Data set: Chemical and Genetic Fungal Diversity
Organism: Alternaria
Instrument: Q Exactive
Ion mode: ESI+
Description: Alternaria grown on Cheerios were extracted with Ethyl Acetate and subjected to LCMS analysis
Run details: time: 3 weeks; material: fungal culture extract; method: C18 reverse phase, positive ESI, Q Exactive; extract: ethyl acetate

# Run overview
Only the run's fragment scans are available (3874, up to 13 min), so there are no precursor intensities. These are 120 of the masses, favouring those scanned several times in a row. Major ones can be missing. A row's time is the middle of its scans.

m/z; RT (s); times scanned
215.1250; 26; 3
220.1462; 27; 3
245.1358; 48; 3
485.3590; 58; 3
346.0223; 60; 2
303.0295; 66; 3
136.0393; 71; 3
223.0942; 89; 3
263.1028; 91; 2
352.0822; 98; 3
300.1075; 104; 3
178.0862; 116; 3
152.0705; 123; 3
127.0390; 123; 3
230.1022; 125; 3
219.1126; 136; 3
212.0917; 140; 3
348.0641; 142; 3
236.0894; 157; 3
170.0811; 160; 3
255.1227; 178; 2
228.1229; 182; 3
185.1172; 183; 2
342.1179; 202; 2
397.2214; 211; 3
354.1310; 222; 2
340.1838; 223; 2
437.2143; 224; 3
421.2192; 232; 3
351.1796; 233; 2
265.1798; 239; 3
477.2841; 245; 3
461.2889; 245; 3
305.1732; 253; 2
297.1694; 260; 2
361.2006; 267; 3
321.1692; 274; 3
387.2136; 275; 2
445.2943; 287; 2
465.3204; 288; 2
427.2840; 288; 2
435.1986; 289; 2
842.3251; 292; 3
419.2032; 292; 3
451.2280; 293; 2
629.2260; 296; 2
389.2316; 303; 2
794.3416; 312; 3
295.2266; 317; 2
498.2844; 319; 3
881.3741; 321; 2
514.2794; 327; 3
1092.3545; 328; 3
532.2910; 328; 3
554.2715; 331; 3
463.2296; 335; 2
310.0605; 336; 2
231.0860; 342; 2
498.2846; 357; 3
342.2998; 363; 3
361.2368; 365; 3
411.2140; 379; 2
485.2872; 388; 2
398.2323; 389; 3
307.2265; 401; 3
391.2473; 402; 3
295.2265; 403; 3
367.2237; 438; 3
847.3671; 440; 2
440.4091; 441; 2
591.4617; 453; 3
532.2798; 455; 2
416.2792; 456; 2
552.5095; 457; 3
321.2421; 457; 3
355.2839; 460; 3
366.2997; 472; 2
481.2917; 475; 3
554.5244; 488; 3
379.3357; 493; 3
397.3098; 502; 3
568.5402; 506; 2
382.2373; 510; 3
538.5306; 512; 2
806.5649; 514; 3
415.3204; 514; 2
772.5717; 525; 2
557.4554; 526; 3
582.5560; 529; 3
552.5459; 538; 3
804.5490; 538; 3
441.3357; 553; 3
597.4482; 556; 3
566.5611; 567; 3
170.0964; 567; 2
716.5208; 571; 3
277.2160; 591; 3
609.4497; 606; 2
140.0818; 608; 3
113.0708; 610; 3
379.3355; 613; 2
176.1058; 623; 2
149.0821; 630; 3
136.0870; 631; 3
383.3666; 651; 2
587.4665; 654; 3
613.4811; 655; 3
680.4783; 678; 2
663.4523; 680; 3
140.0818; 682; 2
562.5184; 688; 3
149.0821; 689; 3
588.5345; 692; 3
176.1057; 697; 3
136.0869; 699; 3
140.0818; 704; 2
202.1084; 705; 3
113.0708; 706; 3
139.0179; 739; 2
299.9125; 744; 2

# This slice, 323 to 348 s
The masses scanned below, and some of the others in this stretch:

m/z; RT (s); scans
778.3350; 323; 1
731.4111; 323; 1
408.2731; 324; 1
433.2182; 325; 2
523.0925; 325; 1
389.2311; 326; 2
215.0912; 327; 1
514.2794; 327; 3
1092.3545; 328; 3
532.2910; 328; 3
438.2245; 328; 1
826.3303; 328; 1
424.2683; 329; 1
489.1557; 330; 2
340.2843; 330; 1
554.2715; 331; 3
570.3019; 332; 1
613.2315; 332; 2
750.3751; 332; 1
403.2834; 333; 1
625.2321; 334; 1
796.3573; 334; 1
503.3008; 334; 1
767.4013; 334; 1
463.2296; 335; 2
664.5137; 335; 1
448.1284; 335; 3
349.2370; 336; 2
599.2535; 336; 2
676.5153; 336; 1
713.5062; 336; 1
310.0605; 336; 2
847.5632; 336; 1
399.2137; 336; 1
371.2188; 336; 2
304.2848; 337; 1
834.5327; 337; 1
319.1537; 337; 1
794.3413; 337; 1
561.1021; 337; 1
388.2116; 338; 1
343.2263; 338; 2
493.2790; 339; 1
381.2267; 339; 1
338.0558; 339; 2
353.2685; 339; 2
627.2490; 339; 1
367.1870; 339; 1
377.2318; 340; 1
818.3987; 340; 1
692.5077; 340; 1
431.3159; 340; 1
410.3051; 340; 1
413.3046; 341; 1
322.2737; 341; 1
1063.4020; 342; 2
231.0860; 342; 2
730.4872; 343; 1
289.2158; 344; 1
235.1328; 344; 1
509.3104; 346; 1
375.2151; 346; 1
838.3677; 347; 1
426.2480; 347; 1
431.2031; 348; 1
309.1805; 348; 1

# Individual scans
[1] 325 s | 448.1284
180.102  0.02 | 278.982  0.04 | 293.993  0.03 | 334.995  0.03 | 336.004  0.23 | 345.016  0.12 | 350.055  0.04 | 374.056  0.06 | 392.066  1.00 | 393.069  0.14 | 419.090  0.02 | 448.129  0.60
Reads as metal adduct ion. (p = 0.50)

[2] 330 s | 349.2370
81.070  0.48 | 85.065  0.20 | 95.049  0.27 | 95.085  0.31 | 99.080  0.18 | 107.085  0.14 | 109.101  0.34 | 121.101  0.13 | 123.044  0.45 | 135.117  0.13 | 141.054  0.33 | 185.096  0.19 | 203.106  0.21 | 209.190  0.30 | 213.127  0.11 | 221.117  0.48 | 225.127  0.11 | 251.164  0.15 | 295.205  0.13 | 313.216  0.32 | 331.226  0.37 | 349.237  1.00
The ion is C21H33O4+. (p = 1.00). Likely class: Prenol lipids.
Annotated peaks: 81.070 C6H9+; 85.065 C5H9O+; 95.049 C6H7O+; 95.085 C7H11+; 99.080 C6H11O+; 107.085 C8H11+; 109.101 C8H13+; 123.044 C7H7O2+; 135.117 C10H15+; 141.054 C7H9O3+; 185.096 C13H13O+; 203.106 C13H15O2+; 209.190 C14H25O+; 221.117 C13H17O3+; 251.164 C15H23O3+ loss of C6H10O; 295.205 C21H27O+ loss of 3 H2O; 313.216 C21H29O2+ loss of 2 H2O; 331.226 C21H31O3+ loss of H2O; 349.237 C21H33O4+ precursor

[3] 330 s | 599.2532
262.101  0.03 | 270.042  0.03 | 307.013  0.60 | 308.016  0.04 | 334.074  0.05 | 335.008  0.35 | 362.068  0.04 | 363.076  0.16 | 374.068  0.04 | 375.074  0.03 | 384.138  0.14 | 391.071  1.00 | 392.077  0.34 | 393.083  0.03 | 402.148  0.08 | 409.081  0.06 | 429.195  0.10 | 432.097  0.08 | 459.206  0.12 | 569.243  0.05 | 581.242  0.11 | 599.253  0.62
Precursor loses H2O to 581.242. Formula candidates: C30H39N4O7S+ 0.25.

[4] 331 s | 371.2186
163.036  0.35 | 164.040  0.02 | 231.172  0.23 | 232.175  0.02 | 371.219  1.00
Likely formula C21H32O4 ([M+Na]+, ion C21H32NaO4+). (p = 0.91).
Ranked candidates for C21H32O4 [M+Na]+: 6% ACTG toxin B, CC(C)=CCC=C(C)C1CCC(C)(O)C1CC1=C(O)CCC(O)C1=O; 6% CC(C)=CCCC(C)C1(O)CCC2(C)OC3=C(CC21)C(=O)C(O)CC3; 4% Tricycloalternarene I, CC(C)=CCCC(C)(O)C1CCC2(C)OC3=C(CC12)C(=O)C(O)CC3; 84% not listed
Annotated peaks: 163.036 C7H8NaO3+; 231.172 C14H24NaO+; 371.219 C21H32NaO4+ precursor

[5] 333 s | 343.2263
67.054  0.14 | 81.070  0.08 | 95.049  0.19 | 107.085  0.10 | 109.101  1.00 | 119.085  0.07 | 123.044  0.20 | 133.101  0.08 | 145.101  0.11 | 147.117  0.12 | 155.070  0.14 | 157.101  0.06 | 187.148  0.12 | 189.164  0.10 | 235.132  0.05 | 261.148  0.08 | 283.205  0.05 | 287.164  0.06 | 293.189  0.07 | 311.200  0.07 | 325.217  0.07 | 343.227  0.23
The ion is C22H31O3+. (p = 1.00). Likely class: Prenol lipids.
Annotated peaks: 67.054 C5H7+; 81.070 C6H9+; 95.049 C6H7O+; 107.085 C8H11+; 109.101 C8H13+; 119.085 C9H11+; 123.044 C7H7O2+; 145.101 C11H13+; 147.117 C11H15+; 155.070 C8H11O3+; 157.101 C12H13+; 187.148 C14H19+; 189.164 C14H21+; 261.148 C16H21O3+ loss of C6H10; 283.205 C20H27O+ loss of C2H4O2; 287.164 C18H23O3+ loss of C4H8; 311.200 C21H27O2+ loss of CH4O; 325.217 C22H29O2+ loss of H2O; 343.227 C22H31O3+ precursor

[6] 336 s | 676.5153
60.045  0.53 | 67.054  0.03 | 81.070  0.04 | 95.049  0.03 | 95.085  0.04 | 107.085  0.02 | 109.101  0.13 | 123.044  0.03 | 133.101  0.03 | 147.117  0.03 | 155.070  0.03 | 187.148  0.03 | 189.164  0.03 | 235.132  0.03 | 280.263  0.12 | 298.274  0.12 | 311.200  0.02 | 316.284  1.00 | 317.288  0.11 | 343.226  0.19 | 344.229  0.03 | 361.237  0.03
Formula candidates: C40H70NO7+ 0.51. The first would be C40H69NO7 as [M+H]+. Assuming C40H70NO7+: fragment formulas: 343.226 C22H31O3+, 316.284 C18H38NO3+, 298.274 C18H36NO2+, 280.263 C18H34NO+, 109.101 C8H13+, 95.085 C7H11+, 81.070 C6H9+, 60.045 C2H6NO+.

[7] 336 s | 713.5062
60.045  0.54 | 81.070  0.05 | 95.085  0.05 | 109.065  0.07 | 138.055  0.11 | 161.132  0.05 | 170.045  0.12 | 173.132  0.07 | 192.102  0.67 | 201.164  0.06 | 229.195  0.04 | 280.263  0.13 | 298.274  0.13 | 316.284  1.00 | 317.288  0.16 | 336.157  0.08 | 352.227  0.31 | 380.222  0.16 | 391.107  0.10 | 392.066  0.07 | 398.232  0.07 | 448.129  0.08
Fragments with one fitting formula: 173.132 C13H17+, 170.045 C7H8NO4+, 138.055 C7H8NO2+, 109.065 C7H9O+, 95.085 C7H11+, 81.070 C6H9+, 60.045 C2H6NO+. Formula candidates: C37H69N4O9+ 0.09.

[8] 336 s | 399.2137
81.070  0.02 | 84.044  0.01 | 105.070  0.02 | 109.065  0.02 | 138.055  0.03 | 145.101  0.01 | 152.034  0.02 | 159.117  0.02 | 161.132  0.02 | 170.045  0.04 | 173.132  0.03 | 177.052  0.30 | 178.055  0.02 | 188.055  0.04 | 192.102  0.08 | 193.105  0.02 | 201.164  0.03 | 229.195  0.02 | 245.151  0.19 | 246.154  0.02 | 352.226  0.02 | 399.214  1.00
Likely formula C22H32O5 ([M+Na]+, ion C22H32NaO5+). (p = 0.92).
Annotated peaks: 81.070 C6H9+; 105.070 C8H9+; 109.065 C7H9O+; 145.101 C11H13+; 159.117 C12H15+; 161.132 C12H17+; 173.132 C13H17+; 177.052 C8H10NaO3+; 201.164 C15H21+; 229.195 C17H25+; 245.151 C14H22NaO2+; 399.214 C22H32NaO5+ precursor

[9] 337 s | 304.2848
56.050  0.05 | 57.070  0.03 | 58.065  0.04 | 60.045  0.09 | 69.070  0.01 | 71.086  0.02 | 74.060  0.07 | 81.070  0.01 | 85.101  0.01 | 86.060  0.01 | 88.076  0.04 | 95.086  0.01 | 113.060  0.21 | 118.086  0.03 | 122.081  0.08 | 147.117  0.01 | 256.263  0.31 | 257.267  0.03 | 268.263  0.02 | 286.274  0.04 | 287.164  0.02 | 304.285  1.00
[M+H]+ of C17H37NO3; a weak lead is N,N-bis(2-hydroxyethyl)tridecan-1-amine oxide, CCCCCCCCCCCCC[N+]([O-])(CCO)CCO or something close to it. (p = 0.58).
Annotated peaks: 56.050 C3H6N+; 57.070 C4H9+; 58.065 C3H8N+; 60.045 C2H6NO+; 71.086 C5H11+; 74.060 C3H8NO+; 81.070 C6H9+; 86.060 C4H8NO+; 88.076 C4H10NO+; 113.060 C6H9O2+; 118.086 C5H12NO2+; 122.081 C4H12NO3+; 256.263 C16H34NO+ loss of CH4O2; 268.263 C17H34NO+ loss of 2 H2O; 286.274 C17H36NO2+ loss of H2O; 304.285 C17H38NO3+ precursor

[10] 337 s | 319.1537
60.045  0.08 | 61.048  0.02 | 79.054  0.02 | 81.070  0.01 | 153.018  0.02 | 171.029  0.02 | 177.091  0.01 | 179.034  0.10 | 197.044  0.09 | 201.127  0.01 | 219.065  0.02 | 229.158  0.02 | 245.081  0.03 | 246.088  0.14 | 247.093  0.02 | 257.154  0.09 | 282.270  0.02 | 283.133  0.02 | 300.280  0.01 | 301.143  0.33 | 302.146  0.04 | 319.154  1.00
Likely formula C18H22O5 ([M+H]+, ion C18H23O5+). (p = 0.94).
Annotated peaks: 79.054 C6H7+; 153.018 C7H5O4+; 171.029 C7H7O5+; 179.034 C9H7O4+; 197.044 C9H9O5+; 219.065 C12H11O4+; 229.158 C16H21O+ loss of C2H2O4; 245.081 C14H13O4+ loss of C4H10O; 246.088 C14H14O4+•; 257.154 C17H21O2+ loss of CH2O3; 283.133 C18H19O3+ loss of 2 H2O; 301.143 C18H21O4+ loss of H2O; 319.154 C18H23O5+ precursor

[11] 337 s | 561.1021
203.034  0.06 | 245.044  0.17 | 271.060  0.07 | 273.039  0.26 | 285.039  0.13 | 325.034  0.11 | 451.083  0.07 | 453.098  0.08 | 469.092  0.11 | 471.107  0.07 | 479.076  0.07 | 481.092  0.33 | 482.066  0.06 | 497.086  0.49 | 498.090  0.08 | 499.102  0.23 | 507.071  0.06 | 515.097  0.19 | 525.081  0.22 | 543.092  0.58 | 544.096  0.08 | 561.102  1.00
The ion is C29H21O12+. (p = 0.99).
Annotated peaks: 203.034 C11H7O4+; 245.044 C13H9O5+; 271.060 C15H11O5+; 273.039 C14H9O6+; 285.039 C15H9O6+; 325.034 C17H9O7+; 453.098 C27H17O7+; 469.092 C27H17O8+ loss of C2H4O4; 471.107 C27H19O8+ loss of C2H2O4; 479.076 C28H15O8+; 481.092 C28H17O8+ loss of CH4O4; 497.086 C28H17O9+ loss of CH2O2 + H2O; 499.102 C28H19O9+ loss of CH2O3; 507.071 C29H15O9+ loss of 3 H2O; 515.097 C28H19O10+ loss of CH2O2; 525.081 C29H17O10+ loss of 2 H2O; 543.092 C29H19O11+ loss of H2O; 561.102 C29H21O12+ precursor

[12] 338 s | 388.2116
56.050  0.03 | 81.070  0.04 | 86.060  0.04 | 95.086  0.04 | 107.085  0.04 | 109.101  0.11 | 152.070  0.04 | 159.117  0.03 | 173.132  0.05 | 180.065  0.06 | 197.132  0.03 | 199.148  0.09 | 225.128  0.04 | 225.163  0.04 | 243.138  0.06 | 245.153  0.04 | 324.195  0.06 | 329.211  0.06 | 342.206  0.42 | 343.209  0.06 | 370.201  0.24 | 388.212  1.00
Likely formula C22H29NO5 ([M+H]+, ion C22H30NO5+). (p = 0.73).
Annotated peaks: 56.050 C3H6N+; 81.070 C6H9+; 86.060 C4H8NO+; 95.086 C7H11+; 107.085 C8H11+; 109.101 C8H13+; 152.070 C8H10NO2+; 159.117 C12H15+; 173.132 C13H17+; 180.065 C9H10NO3+; 197.132 C15H17+; 199.148 C15H19+; 225.128 C16H17O+; 225.163 C17H21+; 243.138 C16H19O2+; 245.153 C16H21O2+; 324.195 C21H26NO2+ loss of CH2O2 + H2O; 329.211 C21H29O3+ loss of CHNO2; 342.206 C21H28NO3+ loss of CH2O2; 370.201 C22H28NO4+ loss of H2O; 388.212 C22H30NO5+ precursor

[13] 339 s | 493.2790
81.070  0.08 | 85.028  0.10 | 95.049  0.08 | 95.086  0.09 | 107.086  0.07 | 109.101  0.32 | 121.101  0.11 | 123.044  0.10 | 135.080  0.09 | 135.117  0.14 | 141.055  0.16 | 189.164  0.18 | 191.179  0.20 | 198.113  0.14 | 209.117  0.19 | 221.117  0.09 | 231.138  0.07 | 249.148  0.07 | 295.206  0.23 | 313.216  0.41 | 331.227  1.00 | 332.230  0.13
Likely formula C27H40O8 ([M+H]+, ion C27H41O8+). (p = 0.81).
Annotated peaks: 81.070 C6H9+; 85.028 C4H5O2+; 95.049 C6H7O+; 95.086 C7H11+; 107.086 C8H11+; 109.101 C8H13+; 123.044 C7H7O2+; 135.080 C9H11O+; 135.117 C10H15+; 141.055 C7H9O3+; 189.164 C14H21+; 191.179 C14H23+; 209.117 C12H17O3+; 221.117 C13H17O3+; 231.138 C15H19O2+; 249.148 C15H21O3+; 295.206 C21H27O+; 313.216 C21H29O2+; 331.227 C21H31O3+

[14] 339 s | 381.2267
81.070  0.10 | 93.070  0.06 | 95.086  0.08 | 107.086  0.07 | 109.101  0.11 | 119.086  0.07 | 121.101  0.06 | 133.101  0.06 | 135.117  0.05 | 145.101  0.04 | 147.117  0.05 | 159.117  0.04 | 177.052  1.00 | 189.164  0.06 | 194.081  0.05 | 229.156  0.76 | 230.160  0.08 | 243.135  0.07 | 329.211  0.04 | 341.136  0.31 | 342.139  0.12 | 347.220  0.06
Best ion formula, uncertain: C21H33O6+. Another ion of the same compound would help confirm this. Much of the strong signal is not assigned to this ion.

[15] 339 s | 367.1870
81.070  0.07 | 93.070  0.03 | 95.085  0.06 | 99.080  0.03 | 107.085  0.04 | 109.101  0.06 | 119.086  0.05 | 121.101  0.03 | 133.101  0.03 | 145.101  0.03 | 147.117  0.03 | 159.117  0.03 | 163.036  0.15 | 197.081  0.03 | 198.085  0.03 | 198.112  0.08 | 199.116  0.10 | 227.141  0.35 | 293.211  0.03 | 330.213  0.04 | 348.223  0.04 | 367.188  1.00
Likely formula C21H28O4 ([M+Na]+, ion C21H28NaO4+). (p = 0.91).
Annotated peaks: 81.070 C6H9+; 93.070 C7H9+; 95.085 C7H11+; 99.080 C6H11O+; 107.085 C8H11+; 109.101 C8H13+; 119.086 C9H11+; 145.101 C11H13+; 147.117 C11H15+; 159.117 C12H15+; 163.036 C7H8NaO3+; 197.081 C10H13O4+; 227.141 C14H20NaO+; 367.188 C21H28NaO4+ precursor

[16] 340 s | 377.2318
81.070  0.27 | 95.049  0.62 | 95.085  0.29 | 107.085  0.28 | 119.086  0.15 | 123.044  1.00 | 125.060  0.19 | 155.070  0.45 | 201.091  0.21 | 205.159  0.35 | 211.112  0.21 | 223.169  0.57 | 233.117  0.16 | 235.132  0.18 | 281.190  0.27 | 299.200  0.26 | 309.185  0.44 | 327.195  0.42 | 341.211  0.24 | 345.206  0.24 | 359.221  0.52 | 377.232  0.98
Comes out with scan 8, and the two masses fit one molecule, C22H32O5, as [M+Na]+ there and [M+H]+ here. That would make the ion C22H33O5+.
Annotated peaks: 81.070 C6H9+; 95.049 C6H7O+; 95.085 C7H11+; 107.085 C8H11+; 119.086 C9H11+; 123.044 C7H7O2+; 125.060 C7H9O2+; 155.070 C8H11O3+; 201.091 C13H13O2+; 205.159 C14H21O+; 223.169 C14H23O2+; 233.117 C14H17O3+; 235.132 C14H19O3+; 281.190 C20H25O+; 299.200 C20H27O2+ loss of C2H6O3; 309.185 C21H25O2+; 327.195 C21H27O3+; 341.211 C22H29O3+ loss of 2 H2O; 345.206 C21H29O4+ loss of CH4O; 359.221 C22H31O4+ loss of H2O; 377.232 C22H33O5+ precursor

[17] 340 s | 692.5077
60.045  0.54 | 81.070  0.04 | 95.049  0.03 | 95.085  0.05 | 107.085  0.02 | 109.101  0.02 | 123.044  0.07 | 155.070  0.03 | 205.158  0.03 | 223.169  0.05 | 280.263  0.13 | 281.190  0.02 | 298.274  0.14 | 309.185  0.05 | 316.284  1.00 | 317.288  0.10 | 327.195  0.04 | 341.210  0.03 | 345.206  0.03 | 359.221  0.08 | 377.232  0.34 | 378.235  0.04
Formula candidates: C40H70NO8+ 0.59. The first would be C40H69NO8 as [M+H]+. Assuming C40H70NO8+: assigned ions: 377.232 C22H33O5+, 359.221 C22H31O4+, 327.195 C21H27O3+, 316.284 C18H38NO3+, 309.185 C21H25O2+, 298.274 C18H36NO2+, 280.263 C18H34NO+, 223.169 C14H23O2+, 123.044 C7H7O2+, 95.085 C7H11+, 81.070 C6H9+, 60.045 C2H6NO+.

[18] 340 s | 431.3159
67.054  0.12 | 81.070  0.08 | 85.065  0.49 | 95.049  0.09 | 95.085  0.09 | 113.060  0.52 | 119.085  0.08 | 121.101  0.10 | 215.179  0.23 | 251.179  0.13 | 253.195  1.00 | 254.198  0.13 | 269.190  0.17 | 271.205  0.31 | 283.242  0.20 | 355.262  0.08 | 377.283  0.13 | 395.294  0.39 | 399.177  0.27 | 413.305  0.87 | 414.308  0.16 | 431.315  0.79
Best ion formula, uncertain: C27H43O4+. (p = 0.81). Likely class: Steroids and steroid derivatives.
Annotated peaks: 67.054 C5H7+; 81.070 C6H9+; 85.065 C5H9O+; 95.049 C6H7O+; 95.085 C7H11+; 113.060 C6H9O2+; 119.085 C9H11+; 215.179 C16H23+; 253.195 C19H25+; 269.190 C19H25O+; 271.205 C19H27O+; 283.242 C21H31+; 355.262 C24H35O2+ loss of C3H8O2; 377.283 C27H37O+ loss of 3 H2O; 395.294 C27H39O2+ loss of 2 H2O; 413.305 C27H41O3+ loss of H2O; 431.315 C27H43O4+ precursor

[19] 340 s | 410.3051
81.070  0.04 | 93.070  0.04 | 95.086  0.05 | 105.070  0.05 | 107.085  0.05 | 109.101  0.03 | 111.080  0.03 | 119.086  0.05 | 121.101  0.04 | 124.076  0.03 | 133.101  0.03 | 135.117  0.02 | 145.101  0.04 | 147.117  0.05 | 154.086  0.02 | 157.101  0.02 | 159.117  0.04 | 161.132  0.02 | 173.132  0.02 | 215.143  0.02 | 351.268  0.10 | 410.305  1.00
The ion is C27H40NO2+. (p = 0.93).
Annotated peaks: 81.070 C6H9+; 93.070 C7H9+; 95.086 C7H11+; 105.070 C8H9+; 107.085 C8H11+; 109.101 C8H13+; 111.080 C7H11O+; 119.086 C9H11+; 124.076 C7H10NO+; 135.117 C10H15+; 145.101 C11H13+; 147.117 C11H15+; 154.086 C8H12NO2+; 157.101 C12H13+; 159.117 C12H15+; 161.132 C12H17+; 173.132 C13H17+; 215.143 C15H19O+; 351.268 C25H35O+ loss of C2H5NO; 410.305 C27H40NO2+ precursor

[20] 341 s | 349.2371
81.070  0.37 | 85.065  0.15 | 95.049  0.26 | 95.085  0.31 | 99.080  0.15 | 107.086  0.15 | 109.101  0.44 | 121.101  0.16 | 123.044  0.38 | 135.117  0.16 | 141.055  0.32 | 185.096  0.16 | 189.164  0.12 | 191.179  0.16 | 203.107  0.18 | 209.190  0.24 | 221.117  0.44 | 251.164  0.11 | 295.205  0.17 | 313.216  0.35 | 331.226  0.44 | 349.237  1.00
Likely formula C21H32O4 ([M+H]+, ion C21H33O4+). (p = 0.81). Likely class: Prenol lipids.
Annotated peaks: 81.070 C6H9+; 85.065 C5H9O+; 95.049 C6H7O+; 95.085 C7H11+; 99.080 C6H11O+; 107.086 C8H11+; 109.101 C8H13+; 123.044 C7H7O2+; 135.117 C10H15+; 141.055 C7H9O3+; 185.096 C13H13O+; 189.164 C14H21+; 191.179 C14H23+; 203.107 C13H15O2+; 209.190 C14H25O+; 221.117 C13H17O3+; 251.164 C15H23O3+ loss of C6H10O; 295.205 C21H27O+ loss of 3 H2O; 313.216 C21H29O2+ loss of 2 H2O; 331.226 C21H31O3+ loss of H2O; 349.237 C21H33O4+ precursor

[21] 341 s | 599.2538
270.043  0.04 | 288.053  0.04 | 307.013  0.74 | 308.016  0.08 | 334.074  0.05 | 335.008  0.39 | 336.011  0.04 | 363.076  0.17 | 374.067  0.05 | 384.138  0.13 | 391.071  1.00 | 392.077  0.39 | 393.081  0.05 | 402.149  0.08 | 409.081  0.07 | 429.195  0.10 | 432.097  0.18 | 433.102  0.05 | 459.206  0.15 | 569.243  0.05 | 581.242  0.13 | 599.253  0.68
Formula only (level 4): C28H32F2N8O5, [M+H]+.
Annotated peaks: 288.053 C12H7FN5O3+; 384.138 C18H16F2N7O+; 391.071 C14H9F2N8O4+; 432.097 C18H14F2N6O5+•; 569.243 C27H31F2N8O4+ loss of CH2O; 581.242 C28H31F2N8O4+ loss of H2O; 599.253 C28H33F2N8O5+ precursor

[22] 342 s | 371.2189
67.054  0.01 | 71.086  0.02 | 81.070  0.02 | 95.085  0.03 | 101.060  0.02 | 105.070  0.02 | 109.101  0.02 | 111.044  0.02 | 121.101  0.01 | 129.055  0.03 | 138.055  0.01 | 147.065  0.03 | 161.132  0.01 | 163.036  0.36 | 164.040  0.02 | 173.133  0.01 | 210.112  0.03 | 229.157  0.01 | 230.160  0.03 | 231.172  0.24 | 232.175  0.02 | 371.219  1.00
Likely formula C21H32O4 ([M+Na]+, ion C21H32NaO4+). (p = 0.92).
Annotated peaks: 71.086 C5H11+; 81.070 C6H9+; 95.085 C7H11+; 101.060 C5H9O2+; 105.070 C8H9+; 109.101 C8H13+; 111.044 C6H7O2+; 129.055 C6H9O3+; 147.065 C6H11O4+; 161.132 C12H17+; 163.036 C7H8NaO3+; 231.172 C14H24NaO+; 371.219 C21H32NaO4+ precursor

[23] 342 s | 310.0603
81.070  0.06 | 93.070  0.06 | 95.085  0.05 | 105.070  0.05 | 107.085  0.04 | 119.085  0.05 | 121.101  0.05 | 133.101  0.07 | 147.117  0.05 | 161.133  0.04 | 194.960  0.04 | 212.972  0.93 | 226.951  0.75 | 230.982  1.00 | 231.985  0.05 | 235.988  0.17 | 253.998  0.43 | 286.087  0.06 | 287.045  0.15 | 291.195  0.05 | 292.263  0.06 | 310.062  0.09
Reads as inorganic or metal-containing ion. (p = 0.80)

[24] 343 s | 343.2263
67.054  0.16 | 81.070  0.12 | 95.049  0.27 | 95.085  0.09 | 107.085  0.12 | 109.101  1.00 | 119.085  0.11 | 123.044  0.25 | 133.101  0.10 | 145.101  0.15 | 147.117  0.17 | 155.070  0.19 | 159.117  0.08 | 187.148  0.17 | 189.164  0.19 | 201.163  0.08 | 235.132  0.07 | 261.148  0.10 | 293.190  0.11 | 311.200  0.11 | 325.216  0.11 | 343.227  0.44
The ion is C22H31O3+. (p = 1.00).
Annotated peaks: 67.054 C5H7+; 81.070 C6H9+; 95.049 C6H7O+; 95.085 C7H11+; 107.085 C8H11+; 109.101 C8H13+; 119.085 C9H11+; 123.044 C7H7O2+; 145.101 C11H13+; 147.117 C11H15+; 155.070 C8H11O3+; 159.117 C12H15+; 187.148 C14H19+; 189.164 C14H21+; 201.163 C15H21+; 235.132 C14H19O3+; 261.148 C16H21O3+ loss of C6H10; 293.190 C21H25O+; 311.200 C21H27O2+ loss of CH4O; 325.216 C22H29O2+ loss of H2O; 343.227 C22H31O3+ precursor

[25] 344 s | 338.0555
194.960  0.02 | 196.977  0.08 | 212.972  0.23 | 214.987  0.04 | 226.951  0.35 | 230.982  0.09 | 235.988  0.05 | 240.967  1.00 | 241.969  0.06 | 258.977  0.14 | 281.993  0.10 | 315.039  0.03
Reads as inorganic or metal-containing ion. (p = 0.80)

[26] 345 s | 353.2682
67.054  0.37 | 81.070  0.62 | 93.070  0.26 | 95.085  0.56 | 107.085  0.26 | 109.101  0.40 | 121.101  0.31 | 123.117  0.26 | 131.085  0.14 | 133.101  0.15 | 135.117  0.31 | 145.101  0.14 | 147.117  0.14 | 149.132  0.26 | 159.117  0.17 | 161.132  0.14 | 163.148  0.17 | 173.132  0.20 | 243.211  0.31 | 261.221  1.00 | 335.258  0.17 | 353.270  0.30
[M+H]+ of MG 18:3, C21H36O4. (p = 0.93).
Annotated peaks: 67.054 C5H7+; 81.070 C6H9+; 93.070 C7H9+; 95.085 C7H11+; 107.085 C8H11+; 109.101 C8H13+; 123.117 C9H15+; 131.085 C10H11+; 135.117 C10H15+; 145.101 C11H13+; 147.117 C11H15+; 149.132 C11H17+; 159.117 C12H15+; 161.132 C12H17+; 163.148 C12H19+; 173.132 C13H17+; 243.211 C18H27+; 261.221 C18H29O+ loss of C3H8O3; 335.258 C21H35O3+ loss of H2O; 353.270 C21H37O4+ precursor

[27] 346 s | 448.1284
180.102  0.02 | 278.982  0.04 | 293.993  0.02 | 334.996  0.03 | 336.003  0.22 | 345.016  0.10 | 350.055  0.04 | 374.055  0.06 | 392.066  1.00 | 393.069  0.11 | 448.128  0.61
Reads as metal adduct ion. (p = 0.50)

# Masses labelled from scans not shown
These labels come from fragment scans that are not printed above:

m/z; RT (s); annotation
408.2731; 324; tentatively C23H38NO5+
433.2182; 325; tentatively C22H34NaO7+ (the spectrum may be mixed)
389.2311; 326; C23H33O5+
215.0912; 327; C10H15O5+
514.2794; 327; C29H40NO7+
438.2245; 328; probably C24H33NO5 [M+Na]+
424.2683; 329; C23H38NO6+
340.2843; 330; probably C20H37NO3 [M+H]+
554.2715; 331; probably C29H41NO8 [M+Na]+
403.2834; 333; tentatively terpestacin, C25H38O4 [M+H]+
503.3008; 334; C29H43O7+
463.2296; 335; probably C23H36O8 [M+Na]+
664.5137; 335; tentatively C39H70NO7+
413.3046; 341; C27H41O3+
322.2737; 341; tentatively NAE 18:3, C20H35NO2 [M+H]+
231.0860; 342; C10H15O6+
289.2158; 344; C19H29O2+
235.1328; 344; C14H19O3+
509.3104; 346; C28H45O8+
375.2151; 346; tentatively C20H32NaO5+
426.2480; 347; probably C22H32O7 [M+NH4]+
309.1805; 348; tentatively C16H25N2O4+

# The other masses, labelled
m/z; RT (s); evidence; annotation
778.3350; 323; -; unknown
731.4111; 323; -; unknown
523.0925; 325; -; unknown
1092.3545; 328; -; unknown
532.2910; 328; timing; probably [M+H]+ of the molecule that gives 554.2715 (C29H41NO8)
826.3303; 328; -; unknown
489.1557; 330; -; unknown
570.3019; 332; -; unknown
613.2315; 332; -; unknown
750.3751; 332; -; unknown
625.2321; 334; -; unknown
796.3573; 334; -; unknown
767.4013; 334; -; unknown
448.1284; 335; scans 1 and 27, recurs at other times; probably a metal adduct ion (perhaps background, or a peak's tail)
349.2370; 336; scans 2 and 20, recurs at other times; probably C21H32O4 [M+H]+ (perhaps background, or a peak's tail)
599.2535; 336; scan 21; probably C28H32F2N8O5 [M+H]+
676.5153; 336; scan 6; unknown
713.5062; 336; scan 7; unknown
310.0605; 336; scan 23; probably an inorganic or metal-containing ion
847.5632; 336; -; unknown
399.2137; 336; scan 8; probably C22H32O5 [M+Na]+
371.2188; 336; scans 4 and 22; probably C21H32O4 [M+Na]+
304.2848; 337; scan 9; tentatively N,N-bis(2-hydroxyethyl)tridecan-1-amine oxide or an isomer, C17H37NO3 [M+H]+, usually a lab contaminant
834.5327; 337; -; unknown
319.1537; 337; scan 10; probably C18H22O5 [M+H]+
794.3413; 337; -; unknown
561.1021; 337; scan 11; C29H21O12+
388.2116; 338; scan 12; probably C22H29NO5 [M+H]+
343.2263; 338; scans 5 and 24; C22H31O3+
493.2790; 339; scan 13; probably C27H40O8 [M+H]+
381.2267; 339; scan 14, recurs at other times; tentatively C21H33O6+ (the spectrum may be mixed) (perhaps background, or a peak's tail)
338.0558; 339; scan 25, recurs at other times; probably an inorganic or metal-containing ion (perhaps background, or a peak's tail)
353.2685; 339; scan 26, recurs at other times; MG 18:3, C21H36O4 [M+H]+ (perhaps background, or a peak's tail)
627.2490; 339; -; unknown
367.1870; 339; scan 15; probably C21H28O4 [M+Na]+
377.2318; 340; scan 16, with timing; probably [M+H]+ of the molecule that gives 399.2137 (C22H32O5)
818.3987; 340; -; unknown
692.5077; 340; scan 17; unknown
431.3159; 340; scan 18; tentatively C27H43O4+
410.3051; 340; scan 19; C27H40NO2+
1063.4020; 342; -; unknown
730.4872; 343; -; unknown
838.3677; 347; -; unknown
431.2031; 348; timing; probably [M+Na]+ of the molecule that gives 426.2480 (C22H32O7)

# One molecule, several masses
- At 331 s, 2 masses probably come from one molecule, C29H41NO8: 554.2715 [M+Na]+ and 532.2910 [M+H]+.
- At 336 s, 2 masses probably come from one molecule, C22H32O5: 399.2137 [M+Na]+ and 377.2318 [M+H]+.
- At 347 s, 2 masses probably come from one molecule, C22H32O7: 426.2480 [M+NH4]+ and 431.2031 [M+Na]+.